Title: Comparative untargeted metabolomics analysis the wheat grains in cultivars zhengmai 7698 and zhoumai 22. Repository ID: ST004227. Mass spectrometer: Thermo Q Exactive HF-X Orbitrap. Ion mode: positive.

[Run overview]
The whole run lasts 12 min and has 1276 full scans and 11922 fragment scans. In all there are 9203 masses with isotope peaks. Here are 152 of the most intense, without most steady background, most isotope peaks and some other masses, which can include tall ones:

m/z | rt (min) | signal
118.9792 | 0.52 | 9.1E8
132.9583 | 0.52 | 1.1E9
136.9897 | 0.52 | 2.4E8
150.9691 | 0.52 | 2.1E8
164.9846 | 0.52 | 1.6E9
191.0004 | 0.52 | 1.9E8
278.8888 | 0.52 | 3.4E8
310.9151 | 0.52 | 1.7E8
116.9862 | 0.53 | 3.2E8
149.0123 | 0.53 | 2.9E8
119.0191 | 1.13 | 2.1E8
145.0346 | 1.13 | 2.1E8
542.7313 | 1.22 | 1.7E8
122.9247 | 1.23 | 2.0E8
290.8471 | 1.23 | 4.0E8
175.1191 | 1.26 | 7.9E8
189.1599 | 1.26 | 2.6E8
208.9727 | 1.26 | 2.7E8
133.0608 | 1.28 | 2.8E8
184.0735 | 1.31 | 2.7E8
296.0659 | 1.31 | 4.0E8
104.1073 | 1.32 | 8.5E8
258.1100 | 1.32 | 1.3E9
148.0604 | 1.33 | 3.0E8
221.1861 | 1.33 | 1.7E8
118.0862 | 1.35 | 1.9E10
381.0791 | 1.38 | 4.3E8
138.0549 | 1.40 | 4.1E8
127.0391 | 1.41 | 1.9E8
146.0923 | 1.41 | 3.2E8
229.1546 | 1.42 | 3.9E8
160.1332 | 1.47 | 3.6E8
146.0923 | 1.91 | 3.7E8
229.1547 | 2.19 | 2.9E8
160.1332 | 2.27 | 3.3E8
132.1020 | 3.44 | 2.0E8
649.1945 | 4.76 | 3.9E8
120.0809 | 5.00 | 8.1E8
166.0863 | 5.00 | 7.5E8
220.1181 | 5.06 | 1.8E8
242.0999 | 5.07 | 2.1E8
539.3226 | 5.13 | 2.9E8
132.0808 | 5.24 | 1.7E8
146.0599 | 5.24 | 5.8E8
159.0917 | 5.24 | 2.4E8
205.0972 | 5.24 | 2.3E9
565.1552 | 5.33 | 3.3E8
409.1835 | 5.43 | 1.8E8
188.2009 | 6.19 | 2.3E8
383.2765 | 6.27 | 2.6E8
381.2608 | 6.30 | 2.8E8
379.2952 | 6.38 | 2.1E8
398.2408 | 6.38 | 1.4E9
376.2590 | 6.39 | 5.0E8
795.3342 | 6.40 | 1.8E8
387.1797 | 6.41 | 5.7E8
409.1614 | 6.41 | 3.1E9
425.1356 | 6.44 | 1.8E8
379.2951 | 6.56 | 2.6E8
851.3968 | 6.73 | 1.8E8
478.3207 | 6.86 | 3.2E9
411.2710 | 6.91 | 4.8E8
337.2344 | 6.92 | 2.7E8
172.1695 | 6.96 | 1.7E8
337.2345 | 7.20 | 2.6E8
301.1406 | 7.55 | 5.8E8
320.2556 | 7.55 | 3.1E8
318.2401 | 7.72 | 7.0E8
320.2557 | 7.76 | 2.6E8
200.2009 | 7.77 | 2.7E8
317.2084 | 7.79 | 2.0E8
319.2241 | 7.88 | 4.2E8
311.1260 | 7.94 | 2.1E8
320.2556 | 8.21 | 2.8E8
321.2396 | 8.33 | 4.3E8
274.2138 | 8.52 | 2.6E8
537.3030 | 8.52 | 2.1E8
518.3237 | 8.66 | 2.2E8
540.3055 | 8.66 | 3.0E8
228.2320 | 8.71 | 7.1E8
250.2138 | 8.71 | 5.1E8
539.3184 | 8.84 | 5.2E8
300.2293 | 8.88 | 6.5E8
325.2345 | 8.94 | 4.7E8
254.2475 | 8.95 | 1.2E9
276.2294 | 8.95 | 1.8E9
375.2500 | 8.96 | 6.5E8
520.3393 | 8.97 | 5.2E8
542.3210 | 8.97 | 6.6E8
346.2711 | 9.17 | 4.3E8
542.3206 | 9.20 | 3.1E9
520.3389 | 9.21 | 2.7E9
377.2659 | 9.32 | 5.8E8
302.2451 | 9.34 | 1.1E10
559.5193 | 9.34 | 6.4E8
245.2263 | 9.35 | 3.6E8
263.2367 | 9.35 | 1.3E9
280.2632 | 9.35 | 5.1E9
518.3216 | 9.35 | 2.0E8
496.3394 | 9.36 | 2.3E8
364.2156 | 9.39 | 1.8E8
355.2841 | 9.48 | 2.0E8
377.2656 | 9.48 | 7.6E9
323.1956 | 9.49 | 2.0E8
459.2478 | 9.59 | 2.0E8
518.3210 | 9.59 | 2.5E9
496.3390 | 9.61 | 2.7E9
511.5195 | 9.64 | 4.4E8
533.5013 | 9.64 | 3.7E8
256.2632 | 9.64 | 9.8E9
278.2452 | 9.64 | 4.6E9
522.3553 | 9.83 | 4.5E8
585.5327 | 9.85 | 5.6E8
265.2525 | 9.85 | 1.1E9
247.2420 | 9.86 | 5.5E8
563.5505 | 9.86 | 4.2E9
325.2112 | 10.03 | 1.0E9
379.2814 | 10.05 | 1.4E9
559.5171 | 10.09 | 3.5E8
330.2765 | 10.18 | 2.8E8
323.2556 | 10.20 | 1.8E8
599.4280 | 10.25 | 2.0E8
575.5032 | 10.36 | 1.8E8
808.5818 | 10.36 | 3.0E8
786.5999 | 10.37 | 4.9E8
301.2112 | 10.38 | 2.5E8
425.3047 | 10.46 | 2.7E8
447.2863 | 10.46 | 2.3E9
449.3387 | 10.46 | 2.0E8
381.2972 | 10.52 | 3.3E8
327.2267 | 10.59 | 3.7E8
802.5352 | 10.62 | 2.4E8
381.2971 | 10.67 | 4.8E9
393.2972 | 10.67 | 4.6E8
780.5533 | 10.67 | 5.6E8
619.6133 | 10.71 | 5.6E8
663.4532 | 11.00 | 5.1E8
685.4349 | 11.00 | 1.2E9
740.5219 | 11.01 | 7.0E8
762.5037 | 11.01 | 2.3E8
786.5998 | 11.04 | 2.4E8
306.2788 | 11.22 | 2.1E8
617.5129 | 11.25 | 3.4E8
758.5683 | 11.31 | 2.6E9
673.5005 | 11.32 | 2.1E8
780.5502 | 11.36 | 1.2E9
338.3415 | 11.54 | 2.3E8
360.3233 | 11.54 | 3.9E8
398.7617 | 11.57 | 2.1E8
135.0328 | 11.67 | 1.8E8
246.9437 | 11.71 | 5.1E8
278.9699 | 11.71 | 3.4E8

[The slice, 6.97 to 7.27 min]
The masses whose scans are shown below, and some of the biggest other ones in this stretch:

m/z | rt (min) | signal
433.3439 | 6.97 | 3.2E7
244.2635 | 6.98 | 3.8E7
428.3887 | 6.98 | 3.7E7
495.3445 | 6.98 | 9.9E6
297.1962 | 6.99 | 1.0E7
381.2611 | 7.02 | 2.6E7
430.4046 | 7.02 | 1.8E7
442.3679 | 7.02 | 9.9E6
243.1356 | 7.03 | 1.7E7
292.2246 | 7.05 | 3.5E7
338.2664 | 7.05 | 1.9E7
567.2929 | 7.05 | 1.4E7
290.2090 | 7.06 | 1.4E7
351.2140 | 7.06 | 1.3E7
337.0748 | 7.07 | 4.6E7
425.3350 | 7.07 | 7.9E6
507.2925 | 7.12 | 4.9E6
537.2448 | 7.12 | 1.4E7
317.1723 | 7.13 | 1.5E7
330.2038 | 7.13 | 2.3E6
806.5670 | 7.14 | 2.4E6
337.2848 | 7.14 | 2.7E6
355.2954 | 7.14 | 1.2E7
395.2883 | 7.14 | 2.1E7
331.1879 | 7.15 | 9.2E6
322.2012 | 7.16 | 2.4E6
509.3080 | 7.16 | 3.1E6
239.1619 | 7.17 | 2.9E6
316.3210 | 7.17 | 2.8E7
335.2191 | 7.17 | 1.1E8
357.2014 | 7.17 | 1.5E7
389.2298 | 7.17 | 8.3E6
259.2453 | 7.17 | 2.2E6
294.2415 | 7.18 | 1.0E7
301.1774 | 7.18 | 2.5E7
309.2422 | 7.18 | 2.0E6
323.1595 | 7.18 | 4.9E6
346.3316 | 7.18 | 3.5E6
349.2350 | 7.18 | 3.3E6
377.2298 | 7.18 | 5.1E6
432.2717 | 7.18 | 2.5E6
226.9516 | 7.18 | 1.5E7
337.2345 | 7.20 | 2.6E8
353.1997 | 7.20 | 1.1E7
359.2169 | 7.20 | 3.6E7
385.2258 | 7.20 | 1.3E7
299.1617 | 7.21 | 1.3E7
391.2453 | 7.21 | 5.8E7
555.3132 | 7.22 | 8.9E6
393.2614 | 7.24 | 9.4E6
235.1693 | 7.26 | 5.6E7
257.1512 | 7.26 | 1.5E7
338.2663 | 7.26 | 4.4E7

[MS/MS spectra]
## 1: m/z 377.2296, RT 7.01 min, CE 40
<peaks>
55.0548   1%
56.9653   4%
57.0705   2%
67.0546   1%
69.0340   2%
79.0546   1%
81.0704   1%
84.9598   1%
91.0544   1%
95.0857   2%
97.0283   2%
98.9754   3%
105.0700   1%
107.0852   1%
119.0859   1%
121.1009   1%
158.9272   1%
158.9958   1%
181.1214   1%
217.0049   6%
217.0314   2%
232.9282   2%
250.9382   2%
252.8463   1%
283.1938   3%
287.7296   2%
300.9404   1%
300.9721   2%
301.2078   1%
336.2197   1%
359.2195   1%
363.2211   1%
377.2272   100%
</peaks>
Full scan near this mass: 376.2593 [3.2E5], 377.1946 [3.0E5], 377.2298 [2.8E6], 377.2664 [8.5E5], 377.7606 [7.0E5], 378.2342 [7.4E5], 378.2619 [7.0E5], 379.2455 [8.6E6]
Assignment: Neutral losses: H2O to 359.2195. Low-mass fragments fit 121.1009 C9H13+, 119.0859 C9H11+, 107.0852 C8H11+, 105.0700 C8H9+, 95.0857 C7H11+, 91.0544 C7H7+, 81.0704 C6H9+, 79.0546 C6H7+, 69.0340 C4H5O+, 67.0546 C5H7+, 57.0705 C4H9+, 55.0548 C4H7+. Possible markers: 91.0544 (benzyl or tropylium). No formula scored well. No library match.

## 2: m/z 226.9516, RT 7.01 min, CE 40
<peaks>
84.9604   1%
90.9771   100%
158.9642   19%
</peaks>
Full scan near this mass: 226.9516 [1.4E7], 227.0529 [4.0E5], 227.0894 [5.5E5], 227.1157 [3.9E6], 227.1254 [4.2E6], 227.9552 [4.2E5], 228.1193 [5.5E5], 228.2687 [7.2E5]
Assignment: Reads as salt cluster ion. This scan alone may not settle the call. (p = 0.95)

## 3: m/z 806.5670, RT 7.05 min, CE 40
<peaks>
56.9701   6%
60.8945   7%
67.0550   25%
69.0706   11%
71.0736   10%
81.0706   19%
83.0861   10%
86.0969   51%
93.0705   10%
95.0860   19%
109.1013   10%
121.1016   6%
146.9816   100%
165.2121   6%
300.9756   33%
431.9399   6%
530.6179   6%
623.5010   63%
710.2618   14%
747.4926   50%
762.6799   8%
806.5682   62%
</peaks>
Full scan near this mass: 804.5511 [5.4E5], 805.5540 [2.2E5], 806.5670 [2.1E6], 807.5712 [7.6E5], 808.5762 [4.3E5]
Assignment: Likely formula C44H82NO8P ([M+Na]+, ion C44H82NNaO8P+). (p = 0.80).
Peak formulas, by exact mass:
  806.5682: precursor
  747.4926: C41H73NaO8P+ (C3H9N lost)
  146.9816: C2H5NaO4P+
  121.1016: C9H13+
  109.1013: C8H13+
  95.0860: C7H11+
  93.0705: C7H9+
  86.0969: C5H12N+
  83.0861: C6H11+
  81.0706: C6H9+
  69.0706: C5H9+
  67.0550: C5H7+

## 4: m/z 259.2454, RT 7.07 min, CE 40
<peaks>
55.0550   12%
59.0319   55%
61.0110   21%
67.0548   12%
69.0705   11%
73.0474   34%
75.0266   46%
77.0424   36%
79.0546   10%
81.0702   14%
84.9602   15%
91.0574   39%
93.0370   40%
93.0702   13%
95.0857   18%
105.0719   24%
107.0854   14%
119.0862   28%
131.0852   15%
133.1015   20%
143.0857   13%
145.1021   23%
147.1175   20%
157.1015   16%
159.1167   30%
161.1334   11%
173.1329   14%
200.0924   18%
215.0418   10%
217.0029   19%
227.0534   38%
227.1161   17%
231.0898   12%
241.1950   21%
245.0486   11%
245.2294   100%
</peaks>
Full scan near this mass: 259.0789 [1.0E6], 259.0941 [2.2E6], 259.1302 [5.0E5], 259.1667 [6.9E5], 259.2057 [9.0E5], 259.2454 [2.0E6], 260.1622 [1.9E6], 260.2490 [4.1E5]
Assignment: Low-mass fragments fit 55.0550 C4H7+. No formula scored well. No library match. The spectrum may be mixed.

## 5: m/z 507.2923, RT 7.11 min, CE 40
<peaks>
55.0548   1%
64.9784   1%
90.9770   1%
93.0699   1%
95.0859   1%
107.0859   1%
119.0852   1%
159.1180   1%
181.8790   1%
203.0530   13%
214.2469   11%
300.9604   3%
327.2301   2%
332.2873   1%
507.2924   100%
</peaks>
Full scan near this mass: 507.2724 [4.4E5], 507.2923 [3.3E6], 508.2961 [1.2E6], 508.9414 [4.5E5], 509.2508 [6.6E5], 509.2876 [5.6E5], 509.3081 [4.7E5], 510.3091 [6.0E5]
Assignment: Likely formula C26H44O8 ([M+Na]+, ion C26H44NaO8+). (p = 0.93).
Peak formulas, by exact mass:
  507.2924: precursor
  327.2301: C20H32NaO2+
  203.0530: C6H12NaO6+
  159.1180: C12H15+
  119.0852: C9H11+
  107.0859: C8H11+
  95.0859: C7H11+
  93.0699: C7H9+
  55.0548: C4H7+

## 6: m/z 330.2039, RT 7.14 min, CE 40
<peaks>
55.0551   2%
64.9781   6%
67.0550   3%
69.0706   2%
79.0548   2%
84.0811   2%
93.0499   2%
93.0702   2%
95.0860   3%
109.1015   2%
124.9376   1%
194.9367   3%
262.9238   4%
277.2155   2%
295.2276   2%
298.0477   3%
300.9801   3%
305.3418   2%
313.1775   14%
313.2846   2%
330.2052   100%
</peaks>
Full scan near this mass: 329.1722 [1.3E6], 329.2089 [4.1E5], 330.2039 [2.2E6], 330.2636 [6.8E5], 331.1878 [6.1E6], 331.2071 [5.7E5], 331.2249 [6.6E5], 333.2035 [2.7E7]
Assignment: Tentative composition C18H29NNaO3+. Another ion of the same compound would help confirm this.

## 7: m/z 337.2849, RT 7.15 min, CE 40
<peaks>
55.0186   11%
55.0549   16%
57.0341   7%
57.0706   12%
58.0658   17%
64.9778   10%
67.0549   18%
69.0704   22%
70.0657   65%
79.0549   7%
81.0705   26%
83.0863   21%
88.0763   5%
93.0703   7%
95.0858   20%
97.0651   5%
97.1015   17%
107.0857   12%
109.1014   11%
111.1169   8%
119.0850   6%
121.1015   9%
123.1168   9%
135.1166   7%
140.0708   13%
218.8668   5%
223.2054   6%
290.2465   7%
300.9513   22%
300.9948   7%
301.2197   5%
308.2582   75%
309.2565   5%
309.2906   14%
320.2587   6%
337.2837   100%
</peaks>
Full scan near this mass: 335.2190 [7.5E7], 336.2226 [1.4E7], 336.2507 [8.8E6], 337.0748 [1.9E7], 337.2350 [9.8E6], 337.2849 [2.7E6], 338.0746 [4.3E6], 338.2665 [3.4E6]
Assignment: Tentative composition C20H37N2O2+. (p = 0.65) The spectrum may be mixed.
Peak formulas, by exact mass:
  337.2837: precursor
  320.2587: C20H34NO2+ (NH3 lost)
  309.2906: C19H37N2O+ (CO lost)
  308.2582: C19H34NO2+ (CH3N lost)
  223.2054: C15H27O+
  140.0708: C7H10NO2+
  135.1166: C10H15+
  123.1168: C9H15+
  121.1015: C9H13+
  119.0850: C9H11+
  111.1169: C8H15+
  109.1014: C8H13+
  107.0857: C8H11+
  97.1015: C7H13+
  97.0651: C6H9O+
  95.0858: C7H11+
  93.0703: C7H9+
  88.0763: C4H10NO+
  83.0863: C6H11+
  81.0705: C6H9+
  79.0549: C6H7+
  70.0657: C4H8N+
  69.0704: C5H9+
  67.0549: C5H7+
  58.0658: C3H8N+
  57.0706: C4H9+
  57.0341: C3H5O+
  55.0549: C4H7+
  55.0186: C3H3O+

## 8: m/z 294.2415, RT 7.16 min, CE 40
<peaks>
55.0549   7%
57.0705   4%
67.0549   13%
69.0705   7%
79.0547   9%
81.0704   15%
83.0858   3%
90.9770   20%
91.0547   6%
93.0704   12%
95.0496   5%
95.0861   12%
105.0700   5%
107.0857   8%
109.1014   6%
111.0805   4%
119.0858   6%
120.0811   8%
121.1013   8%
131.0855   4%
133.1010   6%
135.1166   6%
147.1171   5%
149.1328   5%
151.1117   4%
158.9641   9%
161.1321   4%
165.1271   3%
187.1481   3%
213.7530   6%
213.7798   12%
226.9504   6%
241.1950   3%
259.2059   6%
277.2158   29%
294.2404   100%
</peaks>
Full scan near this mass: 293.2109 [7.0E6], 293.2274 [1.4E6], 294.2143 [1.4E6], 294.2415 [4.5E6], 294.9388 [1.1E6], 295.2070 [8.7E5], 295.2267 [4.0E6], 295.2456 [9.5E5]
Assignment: Neutral losses: NH3 to 277.2158, H2O + NH3 to 259.2059. Low-mass fragments fit 149.1328 C11H17+, 147.1171 C11H15+, 135.1166 C10H15+, 133.1010 C10H13+, 121.1013 C9H13+, 120.0811 C8H10N+, 119.0858 C9H11+, 111.0805 C7H11O+, 109.1014 C8H13+, 107.0857 C8H11+, 105.0700 C8H9+, 95.0861 C7H11+, 95.0496 C6H7O+, 93.0704 C7H9+, 91.0547 C7H7+, 83.0858 C6H11+, 81.0704 C6H9+, 79.0547 C6H7+, 69.0705 C5H9+, 67.0549 C5H7+, 57.0705 C4H9+, 55.0549 C4H7+. Possible markers: 120.0811 (phenylalanine immonium), 91.0547 (benzyl or tropylium). No formula scored well. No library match.

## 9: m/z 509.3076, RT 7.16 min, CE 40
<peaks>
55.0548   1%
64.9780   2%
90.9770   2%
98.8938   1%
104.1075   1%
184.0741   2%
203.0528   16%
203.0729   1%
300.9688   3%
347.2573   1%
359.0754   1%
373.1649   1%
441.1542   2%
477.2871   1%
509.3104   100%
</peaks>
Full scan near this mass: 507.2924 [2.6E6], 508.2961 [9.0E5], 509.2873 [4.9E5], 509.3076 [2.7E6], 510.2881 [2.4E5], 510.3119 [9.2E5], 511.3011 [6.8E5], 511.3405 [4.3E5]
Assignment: Likely formula C26H46O8 ([M+Na]+, ion C26H46NaO8+). (p = 0.92).
Peak formulas, by exact mass:
  509.3104: precursor
  347.2573: C20H36NaO3+
  203.0528: C6H12NaO6+
  55.0548: C4H7+

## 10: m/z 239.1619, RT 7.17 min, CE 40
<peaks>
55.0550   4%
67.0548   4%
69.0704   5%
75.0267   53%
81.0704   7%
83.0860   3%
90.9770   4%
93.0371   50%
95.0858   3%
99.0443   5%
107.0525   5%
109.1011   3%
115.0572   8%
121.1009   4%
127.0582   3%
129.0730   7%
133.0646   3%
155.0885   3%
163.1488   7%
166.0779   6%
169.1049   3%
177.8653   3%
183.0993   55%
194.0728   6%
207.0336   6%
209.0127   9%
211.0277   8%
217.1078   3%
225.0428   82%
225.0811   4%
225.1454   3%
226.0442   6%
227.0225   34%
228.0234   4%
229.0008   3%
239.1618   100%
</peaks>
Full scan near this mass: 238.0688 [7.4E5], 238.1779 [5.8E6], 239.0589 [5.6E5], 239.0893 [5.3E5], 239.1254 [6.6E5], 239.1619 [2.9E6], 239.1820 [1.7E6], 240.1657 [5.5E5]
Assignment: Reads as siloxane background ion. This scan alone may not settle the call. (p = 0.93) The spectrum may be mixed.

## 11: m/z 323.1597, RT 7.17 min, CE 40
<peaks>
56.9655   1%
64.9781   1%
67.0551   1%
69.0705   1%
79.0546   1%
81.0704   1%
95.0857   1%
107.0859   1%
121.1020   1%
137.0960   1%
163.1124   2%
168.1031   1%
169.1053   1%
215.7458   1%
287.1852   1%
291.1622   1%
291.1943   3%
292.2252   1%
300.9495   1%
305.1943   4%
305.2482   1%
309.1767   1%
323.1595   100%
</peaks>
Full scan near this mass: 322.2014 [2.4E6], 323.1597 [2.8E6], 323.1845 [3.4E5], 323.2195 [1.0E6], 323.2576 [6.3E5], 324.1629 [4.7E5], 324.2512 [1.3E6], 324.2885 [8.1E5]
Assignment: Tentative composition C16H23N2O5+. The call may need more than this one scan.

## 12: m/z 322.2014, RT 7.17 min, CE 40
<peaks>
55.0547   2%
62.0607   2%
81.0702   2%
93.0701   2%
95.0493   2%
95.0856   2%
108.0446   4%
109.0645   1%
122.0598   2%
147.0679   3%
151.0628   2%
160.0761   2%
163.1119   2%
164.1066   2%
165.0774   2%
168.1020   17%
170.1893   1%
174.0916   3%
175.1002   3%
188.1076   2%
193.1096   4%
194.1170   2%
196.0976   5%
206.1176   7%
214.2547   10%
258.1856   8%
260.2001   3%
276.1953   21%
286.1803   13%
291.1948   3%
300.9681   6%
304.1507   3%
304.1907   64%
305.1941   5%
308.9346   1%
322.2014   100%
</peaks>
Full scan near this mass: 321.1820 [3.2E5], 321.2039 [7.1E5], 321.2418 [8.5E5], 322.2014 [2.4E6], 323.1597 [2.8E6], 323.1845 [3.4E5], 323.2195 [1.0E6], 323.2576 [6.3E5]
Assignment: Likely formula C18H27NO4 ([M+H]+, ion C18H28NO4+). (p = 0.95).
Peak formulas, by exact mass:
  322.2014: precursor
  304.1907: C18H26NO3+ (H2O lost)
  286.1803: C18H24NO2+ (2 H2O lost)
  258.1856: C17H24NO+ (CH2O2 + H2O lost)
  206.1176: C12H16NO2+
  196.0976: C10H14NO3+
  174.0916: C11H12NO+
  168.1020: C9H14NO2+
  108.0446: C6H6NO+

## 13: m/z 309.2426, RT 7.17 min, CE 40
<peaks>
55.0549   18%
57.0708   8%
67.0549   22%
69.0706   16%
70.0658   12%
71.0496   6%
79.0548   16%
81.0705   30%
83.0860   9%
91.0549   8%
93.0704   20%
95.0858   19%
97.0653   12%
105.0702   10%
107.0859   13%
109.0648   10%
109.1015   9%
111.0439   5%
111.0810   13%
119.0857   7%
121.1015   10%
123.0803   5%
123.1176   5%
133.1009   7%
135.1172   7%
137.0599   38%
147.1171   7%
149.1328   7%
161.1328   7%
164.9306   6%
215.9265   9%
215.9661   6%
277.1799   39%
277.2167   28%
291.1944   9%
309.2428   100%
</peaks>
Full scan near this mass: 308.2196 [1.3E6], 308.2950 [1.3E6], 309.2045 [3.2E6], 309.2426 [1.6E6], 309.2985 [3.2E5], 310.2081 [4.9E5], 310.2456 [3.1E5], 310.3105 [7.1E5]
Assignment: Neutral losses: CH4O to 277.2167. Low-mass fragments fit 161.1328 C12H17+, 149.1328 C11H17+, 147.1171 C11H15+, 135.1172 C10H15+, 123.1176 C9H15+, 121.1015 C9H13+, 119.0857 C9H11+, 111.0810 C7H11O+, 109.1015 C8H13+, 109.0648 C7H9O+, 107.0859 C8H11+, 105.0702 C8H9+, 97.0653 C6H9O+, 95.0858 C7H11+, 93.0704 C7H9+, 91.0549 C7H7+, 83.0860 C6H11+, 81.0705 C6H9+, 79.0548 C6H7+, 71.0496 C4H7O+, 70.0658 C4H8N+, 69.0706 C5H9+, 67.0549 C5H7+, 55.0549 C4H7+. Possible markers: 91.0549 (benzyl or tropylium), 70.0658 (proline immonium). No formula scored well. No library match. The spectrum may be mixed.

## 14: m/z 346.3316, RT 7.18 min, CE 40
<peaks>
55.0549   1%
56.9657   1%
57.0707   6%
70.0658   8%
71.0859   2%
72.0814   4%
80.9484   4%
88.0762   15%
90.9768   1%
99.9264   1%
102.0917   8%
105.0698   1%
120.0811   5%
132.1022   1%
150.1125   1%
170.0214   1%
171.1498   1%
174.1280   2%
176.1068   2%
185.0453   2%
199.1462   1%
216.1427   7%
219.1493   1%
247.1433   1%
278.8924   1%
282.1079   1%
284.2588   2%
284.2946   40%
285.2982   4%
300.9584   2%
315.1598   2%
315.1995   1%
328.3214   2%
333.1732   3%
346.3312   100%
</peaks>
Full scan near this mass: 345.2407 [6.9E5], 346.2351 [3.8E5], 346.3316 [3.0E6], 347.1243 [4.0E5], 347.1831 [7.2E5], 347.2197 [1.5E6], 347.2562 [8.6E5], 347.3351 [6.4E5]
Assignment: Tentatively 2-[2-(2-hydroxyethoxy)ethyl-tetradecylamino]ethanol, CCCCCCCCCCCCCCN(CCO)CCOCCO or a related isomer (C20H43NO3, [M+H]+). (p = 0.50).
Peak formulas, by exact mass:
  346.3312: precursor
  328.3214: C20H42NO2+ (H2O lost)
  284.2946: C18H38NO+ (C2H6O2 lost)
  284.2588: C17H34NO2+
  102.0917: C5H12NO+
  88.0762: C4H10NO+
  72.0814: C4H10N+
  71.0859: C5H11+
  70.0658: C4H8N+
  57.0707: C4H9+

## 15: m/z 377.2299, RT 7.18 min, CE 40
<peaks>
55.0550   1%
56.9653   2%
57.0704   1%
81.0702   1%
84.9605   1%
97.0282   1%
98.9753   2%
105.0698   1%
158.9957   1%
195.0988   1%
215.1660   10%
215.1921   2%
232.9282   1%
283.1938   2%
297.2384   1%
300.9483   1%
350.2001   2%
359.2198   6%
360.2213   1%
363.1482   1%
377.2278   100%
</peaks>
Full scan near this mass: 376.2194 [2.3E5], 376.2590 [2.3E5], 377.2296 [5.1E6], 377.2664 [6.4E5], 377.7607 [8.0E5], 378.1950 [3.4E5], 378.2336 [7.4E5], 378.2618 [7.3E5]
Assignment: Neutral losses: H2O to 359.2198. Low-mass fragments fit 105.0698 C8H9+, 81.0702 C6H9+, 57.0704 C4H9+, 55.0550 C4H7+. No formula scored well. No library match.

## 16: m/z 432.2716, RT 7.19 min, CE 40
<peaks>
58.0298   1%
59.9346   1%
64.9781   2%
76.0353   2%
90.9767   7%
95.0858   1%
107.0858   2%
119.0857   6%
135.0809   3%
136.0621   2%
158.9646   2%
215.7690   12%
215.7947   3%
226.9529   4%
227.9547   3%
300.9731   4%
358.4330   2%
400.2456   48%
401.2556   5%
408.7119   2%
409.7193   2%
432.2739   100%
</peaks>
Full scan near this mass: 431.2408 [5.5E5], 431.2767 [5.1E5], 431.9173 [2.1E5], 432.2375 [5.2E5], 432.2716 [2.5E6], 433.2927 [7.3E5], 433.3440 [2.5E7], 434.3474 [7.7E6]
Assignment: Tentative composition C23H39NNaO5+. Another ion of the same compound would help confirm this. (p = 0.75).
Peak formulas, by exact mass:
  432.2739: precursor
  401.2556: C22H36NNaO4+•
  400.2456: C22H35NNaO4+ (CH4O lost)
  135.0809: C9H11O+
  119.0857: C9H11+

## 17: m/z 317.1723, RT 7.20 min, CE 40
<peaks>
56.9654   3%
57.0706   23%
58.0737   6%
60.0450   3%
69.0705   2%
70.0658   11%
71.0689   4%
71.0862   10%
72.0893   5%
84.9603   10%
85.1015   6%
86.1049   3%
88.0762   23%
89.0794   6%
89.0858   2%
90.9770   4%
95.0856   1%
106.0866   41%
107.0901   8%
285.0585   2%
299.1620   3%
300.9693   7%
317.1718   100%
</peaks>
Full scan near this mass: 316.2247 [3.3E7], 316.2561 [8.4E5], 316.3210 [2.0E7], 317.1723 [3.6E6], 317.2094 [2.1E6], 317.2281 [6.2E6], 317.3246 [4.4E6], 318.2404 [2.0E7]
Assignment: Low-mass fragments fit 106.0866 C4H12NO2+, 88.0762 C4H10NO+, 85.1015 C6H13+, 71.0862 C5H11+, 70.0658 C4H8N+, 60.0450 C2H6NO+, 57.0706 C4H9+. Possible markers: 70.0658 (proline immonium). No formula scored well. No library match. The spectrum may be mixed.

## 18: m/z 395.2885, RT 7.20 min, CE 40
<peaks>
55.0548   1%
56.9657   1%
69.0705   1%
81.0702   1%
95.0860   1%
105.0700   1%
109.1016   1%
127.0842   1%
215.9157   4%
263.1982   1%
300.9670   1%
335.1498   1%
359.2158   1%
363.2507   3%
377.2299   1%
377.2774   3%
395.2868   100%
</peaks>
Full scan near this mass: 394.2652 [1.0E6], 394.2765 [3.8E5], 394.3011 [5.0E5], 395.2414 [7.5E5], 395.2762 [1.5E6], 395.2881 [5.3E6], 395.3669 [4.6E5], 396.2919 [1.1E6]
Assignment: Composition C20H40N2NaO4+; not identified further. Another ion of the same compound would help confirm this.

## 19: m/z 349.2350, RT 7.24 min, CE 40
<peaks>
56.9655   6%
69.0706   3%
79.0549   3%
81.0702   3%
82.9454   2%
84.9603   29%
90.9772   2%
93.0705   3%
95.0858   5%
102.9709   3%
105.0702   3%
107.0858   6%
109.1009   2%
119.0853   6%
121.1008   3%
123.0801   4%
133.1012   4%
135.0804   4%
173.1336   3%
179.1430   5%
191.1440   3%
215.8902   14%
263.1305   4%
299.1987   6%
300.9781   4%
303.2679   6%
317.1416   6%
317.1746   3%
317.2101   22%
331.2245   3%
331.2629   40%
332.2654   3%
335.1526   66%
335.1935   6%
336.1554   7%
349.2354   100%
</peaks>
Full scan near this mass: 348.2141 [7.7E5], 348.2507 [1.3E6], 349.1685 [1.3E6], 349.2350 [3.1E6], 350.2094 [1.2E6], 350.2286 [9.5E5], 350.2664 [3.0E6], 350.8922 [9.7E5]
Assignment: Tentative composition C19H34NaO4+. The spectrum may be mixed.

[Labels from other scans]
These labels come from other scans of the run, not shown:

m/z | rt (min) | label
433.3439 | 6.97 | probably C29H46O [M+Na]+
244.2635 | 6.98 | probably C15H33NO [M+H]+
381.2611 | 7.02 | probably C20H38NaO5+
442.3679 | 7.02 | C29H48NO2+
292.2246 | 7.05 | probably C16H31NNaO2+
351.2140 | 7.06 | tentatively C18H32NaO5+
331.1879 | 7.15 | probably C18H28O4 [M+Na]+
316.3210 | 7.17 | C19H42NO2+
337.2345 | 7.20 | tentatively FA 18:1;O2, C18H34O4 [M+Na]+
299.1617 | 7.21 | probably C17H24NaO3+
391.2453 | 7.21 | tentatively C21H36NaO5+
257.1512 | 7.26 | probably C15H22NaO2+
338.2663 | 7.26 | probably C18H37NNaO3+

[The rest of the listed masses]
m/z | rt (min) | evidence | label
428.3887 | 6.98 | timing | probably [M+NH4]+ of the molecule that gives 433.3439 (C29H46O)
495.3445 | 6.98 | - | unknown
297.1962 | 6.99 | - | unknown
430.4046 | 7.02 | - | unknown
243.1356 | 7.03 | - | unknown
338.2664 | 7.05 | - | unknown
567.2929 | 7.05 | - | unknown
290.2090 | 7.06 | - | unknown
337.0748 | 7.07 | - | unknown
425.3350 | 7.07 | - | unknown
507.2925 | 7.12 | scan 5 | probably C26H44O8 [M+Na]+
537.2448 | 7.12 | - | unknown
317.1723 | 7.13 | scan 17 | unknown
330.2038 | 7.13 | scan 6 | tentatively C18H29NNaO3+
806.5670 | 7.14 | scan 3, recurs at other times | probably C44H82NO8P [M+Na]+ (perhaps background, or a peak's tail)
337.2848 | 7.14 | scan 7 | tentatively C20H37N2O2+ (the spectrum may be mixed)
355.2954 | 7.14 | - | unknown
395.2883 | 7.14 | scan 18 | probably C20H40N2NaO4+
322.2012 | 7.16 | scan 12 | probably C18H27NO4 [M+H]+
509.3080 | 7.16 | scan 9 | probably C26H46O8 [M+Na]+
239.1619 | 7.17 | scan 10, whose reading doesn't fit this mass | unknown
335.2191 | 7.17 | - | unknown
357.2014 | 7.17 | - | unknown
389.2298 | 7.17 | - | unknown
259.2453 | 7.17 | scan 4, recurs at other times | unknown (perhaps background, or a peak's tail)
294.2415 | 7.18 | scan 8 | unknown
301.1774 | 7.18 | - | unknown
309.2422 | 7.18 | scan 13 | unknown
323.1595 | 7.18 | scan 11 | tentatively C16H23N2O5+
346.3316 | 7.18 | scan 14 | tentatively 2-[2-(2-hydroxyethoxy)ethyl-tetradecylamino]ethanol or an isomer, C20H43NO3 [M+H]+, usually a lab contaminant
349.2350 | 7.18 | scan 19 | tentatively C19H34NaO4+ (the spectrum may be mixed)
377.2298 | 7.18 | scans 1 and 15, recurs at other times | unknown (perhaps background, or a peak's tail)
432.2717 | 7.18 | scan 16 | tentatively C23H39NNaO5+
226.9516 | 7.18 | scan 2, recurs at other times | probably a salt cluster ion (perhaps background, or a peak's tail)
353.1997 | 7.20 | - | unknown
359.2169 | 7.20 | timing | probably [M+2Na-H]+ of the molecule that gives 337.2345 (tentatively FA 18:1;O2)
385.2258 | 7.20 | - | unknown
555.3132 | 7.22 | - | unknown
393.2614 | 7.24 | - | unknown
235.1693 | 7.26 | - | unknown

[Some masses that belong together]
- At 6.97 min, 2 masses probably come from one molecule, C29H46O: 433.3439 [M+Na]+ and 428.3887 [M+NH4]+.
- At 7.20 min, 2 masses probably come from one molecule, tentatively FA 18:1;O2 (C18H34O4): 337.2345 [M+Na]+ and 359.2169 [M+2Na-H]+.